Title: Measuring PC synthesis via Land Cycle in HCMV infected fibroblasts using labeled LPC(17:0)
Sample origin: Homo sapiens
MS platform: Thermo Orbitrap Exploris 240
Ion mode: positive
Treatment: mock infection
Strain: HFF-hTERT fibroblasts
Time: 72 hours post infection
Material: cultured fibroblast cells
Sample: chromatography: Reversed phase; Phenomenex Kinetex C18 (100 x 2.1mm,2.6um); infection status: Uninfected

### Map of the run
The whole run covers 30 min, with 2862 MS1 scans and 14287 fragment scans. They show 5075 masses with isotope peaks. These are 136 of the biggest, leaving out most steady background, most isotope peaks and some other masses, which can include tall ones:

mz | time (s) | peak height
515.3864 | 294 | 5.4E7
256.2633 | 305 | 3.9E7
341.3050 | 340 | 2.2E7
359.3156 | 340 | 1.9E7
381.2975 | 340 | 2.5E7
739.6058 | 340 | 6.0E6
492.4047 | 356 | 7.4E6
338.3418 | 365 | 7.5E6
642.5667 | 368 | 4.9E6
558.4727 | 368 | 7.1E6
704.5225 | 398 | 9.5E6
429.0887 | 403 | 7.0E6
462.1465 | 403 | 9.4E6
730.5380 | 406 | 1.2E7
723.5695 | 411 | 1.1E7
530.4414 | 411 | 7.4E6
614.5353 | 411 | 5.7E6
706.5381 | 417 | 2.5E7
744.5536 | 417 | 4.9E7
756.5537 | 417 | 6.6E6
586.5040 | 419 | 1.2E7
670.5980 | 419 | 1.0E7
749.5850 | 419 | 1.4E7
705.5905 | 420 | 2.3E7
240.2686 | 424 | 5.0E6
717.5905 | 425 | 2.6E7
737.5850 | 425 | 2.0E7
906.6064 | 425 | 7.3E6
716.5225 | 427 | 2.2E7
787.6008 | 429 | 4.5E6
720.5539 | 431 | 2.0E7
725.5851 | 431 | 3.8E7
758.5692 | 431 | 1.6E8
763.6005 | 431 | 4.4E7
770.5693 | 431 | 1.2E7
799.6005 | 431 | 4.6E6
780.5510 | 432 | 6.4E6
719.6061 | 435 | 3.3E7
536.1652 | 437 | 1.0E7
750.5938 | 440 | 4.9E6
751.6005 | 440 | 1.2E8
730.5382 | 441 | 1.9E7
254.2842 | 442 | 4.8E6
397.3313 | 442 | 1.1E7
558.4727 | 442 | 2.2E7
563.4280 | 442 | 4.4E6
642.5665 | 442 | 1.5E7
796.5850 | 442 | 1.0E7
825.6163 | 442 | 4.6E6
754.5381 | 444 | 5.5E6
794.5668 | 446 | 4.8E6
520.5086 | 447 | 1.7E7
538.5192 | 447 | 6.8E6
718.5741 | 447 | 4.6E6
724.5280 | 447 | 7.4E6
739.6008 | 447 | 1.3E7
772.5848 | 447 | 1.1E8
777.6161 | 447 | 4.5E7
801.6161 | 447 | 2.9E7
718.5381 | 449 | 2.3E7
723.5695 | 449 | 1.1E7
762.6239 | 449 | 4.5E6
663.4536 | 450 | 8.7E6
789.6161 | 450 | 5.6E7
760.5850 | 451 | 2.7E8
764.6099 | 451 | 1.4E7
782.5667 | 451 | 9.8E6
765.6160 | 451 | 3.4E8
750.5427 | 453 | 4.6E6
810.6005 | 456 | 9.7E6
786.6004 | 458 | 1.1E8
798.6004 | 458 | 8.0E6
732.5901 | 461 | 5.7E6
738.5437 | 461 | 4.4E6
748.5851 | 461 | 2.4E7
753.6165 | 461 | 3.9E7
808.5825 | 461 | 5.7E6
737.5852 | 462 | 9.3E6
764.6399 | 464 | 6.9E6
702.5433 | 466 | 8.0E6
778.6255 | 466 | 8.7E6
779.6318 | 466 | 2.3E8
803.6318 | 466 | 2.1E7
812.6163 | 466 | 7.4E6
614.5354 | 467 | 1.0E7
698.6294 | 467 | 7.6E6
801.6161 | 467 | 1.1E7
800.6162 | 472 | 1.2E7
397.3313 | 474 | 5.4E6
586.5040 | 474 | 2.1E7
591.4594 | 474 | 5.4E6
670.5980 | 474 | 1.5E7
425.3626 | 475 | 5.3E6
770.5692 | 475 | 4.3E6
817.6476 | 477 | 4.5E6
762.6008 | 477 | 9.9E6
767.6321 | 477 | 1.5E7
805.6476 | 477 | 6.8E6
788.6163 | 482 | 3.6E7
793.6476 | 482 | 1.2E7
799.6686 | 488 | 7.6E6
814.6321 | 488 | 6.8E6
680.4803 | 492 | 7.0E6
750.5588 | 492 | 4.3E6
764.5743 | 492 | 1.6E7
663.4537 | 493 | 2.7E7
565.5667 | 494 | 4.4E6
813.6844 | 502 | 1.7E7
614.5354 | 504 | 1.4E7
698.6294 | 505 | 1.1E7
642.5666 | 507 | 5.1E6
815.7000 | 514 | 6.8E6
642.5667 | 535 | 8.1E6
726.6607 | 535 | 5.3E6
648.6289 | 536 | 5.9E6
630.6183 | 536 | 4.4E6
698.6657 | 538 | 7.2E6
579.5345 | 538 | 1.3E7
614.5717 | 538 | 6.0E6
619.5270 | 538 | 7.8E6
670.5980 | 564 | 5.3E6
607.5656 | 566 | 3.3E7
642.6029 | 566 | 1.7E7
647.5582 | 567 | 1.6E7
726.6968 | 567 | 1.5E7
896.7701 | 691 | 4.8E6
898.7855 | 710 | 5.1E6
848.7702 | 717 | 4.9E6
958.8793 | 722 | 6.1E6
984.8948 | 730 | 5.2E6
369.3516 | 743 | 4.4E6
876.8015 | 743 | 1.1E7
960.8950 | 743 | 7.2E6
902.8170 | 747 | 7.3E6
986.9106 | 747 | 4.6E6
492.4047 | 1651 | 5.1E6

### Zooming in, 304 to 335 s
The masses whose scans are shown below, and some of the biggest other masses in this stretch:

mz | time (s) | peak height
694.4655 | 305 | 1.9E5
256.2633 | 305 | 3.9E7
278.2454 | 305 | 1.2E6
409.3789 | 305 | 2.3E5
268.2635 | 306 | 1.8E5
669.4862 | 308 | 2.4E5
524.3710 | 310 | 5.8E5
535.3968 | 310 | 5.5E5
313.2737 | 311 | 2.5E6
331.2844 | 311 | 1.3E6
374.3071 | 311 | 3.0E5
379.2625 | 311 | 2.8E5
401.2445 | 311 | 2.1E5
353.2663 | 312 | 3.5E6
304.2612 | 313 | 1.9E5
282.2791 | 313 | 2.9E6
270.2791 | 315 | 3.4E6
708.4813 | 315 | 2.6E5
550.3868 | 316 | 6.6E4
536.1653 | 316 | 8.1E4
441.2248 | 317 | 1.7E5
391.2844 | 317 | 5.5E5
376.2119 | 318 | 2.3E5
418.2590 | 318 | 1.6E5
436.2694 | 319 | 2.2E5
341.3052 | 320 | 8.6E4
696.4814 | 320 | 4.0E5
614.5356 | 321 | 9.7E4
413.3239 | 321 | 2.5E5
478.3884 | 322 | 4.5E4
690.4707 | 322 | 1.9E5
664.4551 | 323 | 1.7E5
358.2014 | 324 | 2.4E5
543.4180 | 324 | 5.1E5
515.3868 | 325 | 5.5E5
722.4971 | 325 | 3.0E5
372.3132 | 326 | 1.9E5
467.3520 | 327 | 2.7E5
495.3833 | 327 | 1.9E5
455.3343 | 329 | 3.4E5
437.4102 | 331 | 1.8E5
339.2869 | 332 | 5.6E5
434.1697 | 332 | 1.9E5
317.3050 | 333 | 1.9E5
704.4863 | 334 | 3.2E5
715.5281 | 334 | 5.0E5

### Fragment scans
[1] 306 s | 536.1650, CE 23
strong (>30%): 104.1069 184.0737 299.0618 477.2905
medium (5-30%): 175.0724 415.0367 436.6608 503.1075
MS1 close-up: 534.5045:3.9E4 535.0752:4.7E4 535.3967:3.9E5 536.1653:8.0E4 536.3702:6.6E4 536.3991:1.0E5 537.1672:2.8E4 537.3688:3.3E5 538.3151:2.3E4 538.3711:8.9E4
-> Reads as siloxane background ion. A better scan would help confirm this. The spectrum may be mixed.

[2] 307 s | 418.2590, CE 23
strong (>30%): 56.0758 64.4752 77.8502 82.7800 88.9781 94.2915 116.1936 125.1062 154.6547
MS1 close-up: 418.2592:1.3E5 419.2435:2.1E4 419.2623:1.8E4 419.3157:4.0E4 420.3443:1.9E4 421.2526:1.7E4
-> Best ion formula, uncertain: C24H36NO5+. This ion alone may not settle the call. Some main peaks are unassigned, so the spectrum may be mixed.

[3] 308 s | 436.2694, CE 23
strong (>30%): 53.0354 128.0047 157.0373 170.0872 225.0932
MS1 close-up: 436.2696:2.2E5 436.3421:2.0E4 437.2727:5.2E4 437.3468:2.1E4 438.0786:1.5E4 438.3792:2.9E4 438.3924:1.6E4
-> Best ion formula, uncertain: C24H38NO6+. A better scan would help confirm this. Some main peaks are unassigned, so the spectrum may be mixed.

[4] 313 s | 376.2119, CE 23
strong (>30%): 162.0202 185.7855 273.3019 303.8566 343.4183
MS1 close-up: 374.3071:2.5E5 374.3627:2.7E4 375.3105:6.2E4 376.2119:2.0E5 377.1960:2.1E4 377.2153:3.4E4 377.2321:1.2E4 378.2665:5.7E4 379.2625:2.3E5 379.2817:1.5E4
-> Best ion formula, uncertain: C21H30NO5+. A better scan would help confirm this. Some main peaks are unassigned, so the spectrum may be mixed.

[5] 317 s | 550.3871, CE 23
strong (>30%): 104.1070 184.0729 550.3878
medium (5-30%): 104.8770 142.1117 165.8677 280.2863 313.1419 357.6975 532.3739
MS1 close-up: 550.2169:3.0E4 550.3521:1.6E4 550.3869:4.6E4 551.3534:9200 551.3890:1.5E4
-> Likely the lipid LPC 20:1 (C28H56NO7P, [M+H]+). The spectrum may be mixed.
Peak assignments:
- m/z 550.3878 C28H57NO7P+ precursor
- m/z 313.1419 C12H26O7P+
- m/z 184.0729 C5H15NO4P+
- m/z 104.1070 C5H14NO+

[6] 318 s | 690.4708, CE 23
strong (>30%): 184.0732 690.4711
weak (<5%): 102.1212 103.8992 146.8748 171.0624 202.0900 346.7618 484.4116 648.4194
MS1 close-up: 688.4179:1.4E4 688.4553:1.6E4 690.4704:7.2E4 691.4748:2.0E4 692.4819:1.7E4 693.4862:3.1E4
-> Likely the lipid PS 30:0 (C36H70NO10P, [M+H-H2O]+). A better scan would help confirm this.
Peak assignments:
- m/z 690.4711 C36H69NO9P+ precursor
- m/z 184.0732 C5H15NO4P+

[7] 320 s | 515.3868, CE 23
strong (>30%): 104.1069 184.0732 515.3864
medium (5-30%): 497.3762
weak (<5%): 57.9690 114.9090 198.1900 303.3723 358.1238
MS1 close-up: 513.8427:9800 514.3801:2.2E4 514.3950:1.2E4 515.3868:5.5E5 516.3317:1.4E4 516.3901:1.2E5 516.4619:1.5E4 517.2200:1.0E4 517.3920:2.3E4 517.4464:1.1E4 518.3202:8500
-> Precursor loses H2O to 497.3762. Candidate ion formulas, none certain: C28H55N2O4S+, score 0.26. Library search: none.

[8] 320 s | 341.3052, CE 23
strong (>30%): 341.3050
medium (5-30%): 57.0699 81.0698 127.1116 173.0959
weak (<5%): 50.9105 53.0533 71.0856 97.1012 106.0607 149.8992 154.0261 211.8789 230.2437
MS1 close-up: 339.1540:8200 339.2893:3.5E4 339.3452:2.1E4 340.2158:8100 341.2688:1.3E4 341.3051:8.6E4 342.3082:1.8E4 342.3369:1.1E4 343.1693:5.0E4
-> Composition C21H41O3+; not identified further.

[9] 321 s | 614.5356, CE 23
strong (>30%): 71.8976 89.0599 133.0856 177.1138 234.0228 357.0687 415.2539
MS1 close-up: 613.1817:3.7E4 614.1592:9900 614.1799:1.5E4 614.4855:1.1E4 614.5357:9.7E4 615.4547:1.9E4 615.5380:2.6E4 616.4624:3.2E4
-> Composition C36H72NO6+; not identified further. A better scan would help confirm this. Some main peaks are unassigned, so the spectrum may be mixed.

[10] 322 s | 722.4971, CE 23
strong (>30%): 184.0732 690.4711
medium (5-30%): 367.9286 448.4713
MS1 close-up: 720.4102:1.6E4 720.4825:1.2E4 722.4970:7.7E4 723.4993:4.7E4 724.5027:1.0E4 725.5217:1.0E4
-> Best ion formula, uncertain: C37H73NO10P+.
Peak assignments:
- m/z 690.4711 C36H69NO9P+ loss of CH4O
- m/z 184.0732 C5H15NO4P+

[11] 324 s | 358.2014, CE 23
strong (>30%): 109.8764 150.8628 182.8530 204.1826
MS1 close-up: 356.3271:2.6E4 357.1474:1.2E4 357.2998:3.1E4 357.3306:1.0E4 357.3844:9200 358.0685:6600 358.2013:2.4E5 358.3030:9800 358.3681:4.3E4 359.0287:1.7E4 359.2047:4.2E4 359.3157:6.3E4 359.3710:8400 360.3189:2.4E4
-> Best ion formula, uncertain: C21H28NO4+. A better scan would help confirm this.

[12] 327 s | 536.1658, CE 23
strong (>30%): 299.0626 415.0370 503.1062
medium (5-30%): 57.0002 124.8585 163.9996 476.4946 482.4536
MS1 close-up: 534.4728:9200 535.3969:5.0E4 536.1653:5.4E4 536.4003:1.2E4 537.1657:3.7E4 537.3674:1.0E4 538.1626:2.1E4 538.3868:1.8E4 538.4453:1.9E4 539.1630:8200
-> Reads as siloxane background ion. A better scan would help confirm this.

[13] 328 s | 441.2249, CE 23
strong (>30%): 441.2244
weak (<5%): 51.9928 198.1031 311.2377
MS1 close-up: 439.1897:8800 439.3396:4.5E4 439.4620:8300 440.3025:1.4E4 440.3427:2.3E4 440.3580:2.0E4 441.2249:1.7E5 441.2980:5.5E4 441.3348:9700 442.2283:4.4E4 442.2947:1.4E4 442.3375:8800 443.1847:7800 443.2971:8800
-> Best ion formula, uncertain: C24H34NaO6+.
Peak assignments:
- m/z 441.2244 C24H34NaO6+ precursor
- m/z 311.2377 C22H31O+
- m/z 198.1031 C14H14O+•

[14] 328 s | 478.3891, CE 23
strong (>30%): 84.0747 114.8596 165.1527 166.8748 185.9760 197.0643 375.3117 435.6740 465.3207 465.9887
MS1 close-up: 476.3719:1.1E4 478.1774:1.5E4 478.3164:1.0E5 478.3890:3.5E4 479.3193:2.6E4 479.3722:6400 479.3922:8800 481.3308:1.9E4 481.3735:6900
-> Best ion formula, uncertain: C29H52NO4+. Some main peaks are unassigned, so the spectrum may be mixed. The spectrum may be mixed.

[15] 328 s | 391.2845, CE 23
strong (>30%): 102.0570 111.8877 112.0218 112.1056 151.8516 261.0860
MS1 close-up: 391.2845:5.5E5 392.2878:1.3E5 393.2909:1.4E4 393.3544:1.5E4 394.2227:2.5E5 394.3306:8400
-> Best ion formula, uncertain: C24H39O4+. A better scan would help confirm this. Some main peaks are unassigned, so the spectrum may be mixed.

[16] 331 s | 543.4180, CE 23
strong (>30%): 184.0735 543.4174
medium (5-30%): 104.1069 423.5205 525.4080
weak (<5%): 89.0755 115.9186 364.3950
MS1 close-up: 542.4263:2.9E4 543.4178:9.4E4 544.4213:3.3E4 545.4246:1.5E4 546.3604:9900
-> Precursor loses H2O to 525.4080. Candidate ion formulas, none certain: C30H59N2O4S+, score 0.11. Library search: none.

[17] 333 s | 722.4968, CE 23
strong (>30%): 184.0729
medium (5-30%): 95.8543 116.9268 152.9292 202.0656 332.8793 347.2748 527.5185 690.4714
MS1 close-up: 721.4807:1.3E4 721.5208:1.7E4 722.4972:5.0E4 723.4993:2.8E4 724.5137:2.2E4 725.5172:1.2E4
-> Tentatively the lipid PS 31:0 (C37H72NO10P, [M+H]+).
Peak assignments:
- m/z 690.4714 C36H69NO9P+ loss of CH4O
- m/z 202.0656 C15H8N+
- m/z 184.0729 C5H15NO4P+

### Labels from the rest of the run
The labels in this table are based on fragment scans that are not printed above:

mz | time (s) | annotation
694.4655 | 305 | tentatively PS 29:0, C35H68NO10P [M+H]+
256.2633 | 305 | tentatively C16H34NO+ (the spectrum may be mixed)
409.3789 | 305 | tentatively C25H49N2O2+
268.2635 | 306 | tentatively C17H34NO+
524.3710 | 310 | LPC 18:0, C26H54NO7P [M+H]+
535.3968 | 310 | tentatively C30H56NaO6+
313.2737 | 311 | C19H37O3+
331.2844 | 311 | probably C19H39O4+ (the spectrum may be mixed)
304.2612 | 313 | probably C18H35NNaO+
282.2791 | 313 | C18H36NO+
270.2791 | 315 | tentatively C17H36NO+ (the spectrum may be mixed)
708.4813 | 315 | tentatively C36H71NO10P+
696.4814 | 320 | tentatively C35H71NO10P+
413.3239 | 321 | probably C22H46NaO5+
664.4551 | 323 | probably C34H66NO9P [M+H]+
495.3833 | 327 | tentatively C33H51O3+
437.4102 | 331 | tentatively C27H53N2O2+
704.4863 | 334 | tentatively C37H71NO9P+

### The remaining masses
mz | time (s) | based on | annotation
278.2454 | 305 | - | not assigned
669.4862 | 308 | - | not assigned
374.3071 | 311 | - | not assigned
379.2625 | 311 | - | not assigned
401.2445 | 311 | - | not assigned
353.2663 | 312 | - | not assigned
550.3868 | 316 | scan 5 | likely LPC 20:1, C28H56NO7P [M+H]+ (the spectrum may be mixed)
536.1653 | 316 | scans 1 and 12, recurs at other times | probably a siloxane background ion (perhaps background, or a peak's tail)
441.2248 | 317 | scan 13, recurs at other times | tentatively C24H34NaO6+ (perhaps background, or a peak's tail)
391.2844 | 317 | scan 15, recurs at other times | tentatively C24H39O4+ (the spectrum may be mixed) (perhaps background, or a peak's tail)
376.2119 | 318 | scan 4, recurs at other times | tentatively C21H30NO5+ (the spectrum may be mixed) (perhaps background, or a peak's tail)
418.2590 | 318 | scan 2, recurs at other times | tentatively C24H36NO5+ (the spectrum may be mixed) (perhaps background, or a peak's tail)
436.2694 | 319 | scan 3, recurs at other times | tentatively C24H38NO6+ (the spectrum may be mixed) (perhaps background, or a peak's tail)
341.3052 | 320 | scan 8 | probably C21H41O3+
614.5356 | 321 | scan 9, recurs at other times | probably C36H72NO6+ (the spectrum may be mixed) (perhaps background, or a peak's tail)
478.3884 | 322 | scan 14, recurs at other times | tentatively C29H52NO4+ (the spectrum may be mixed) (perhaps background, or a peak's tail)
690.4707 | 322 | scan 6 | likely PS 30:0, C36H70NO10P [M+H-H2O]+
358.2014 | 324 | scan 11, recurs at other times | tentatively C21H28NO4+ (perhaps background, or a peak's tail)
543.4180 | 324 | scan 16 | not assigned
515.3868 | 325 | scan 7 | not assigned
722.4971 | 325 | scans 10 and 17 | tentatively PS 31:0, C37H72NO10P [M+H]+
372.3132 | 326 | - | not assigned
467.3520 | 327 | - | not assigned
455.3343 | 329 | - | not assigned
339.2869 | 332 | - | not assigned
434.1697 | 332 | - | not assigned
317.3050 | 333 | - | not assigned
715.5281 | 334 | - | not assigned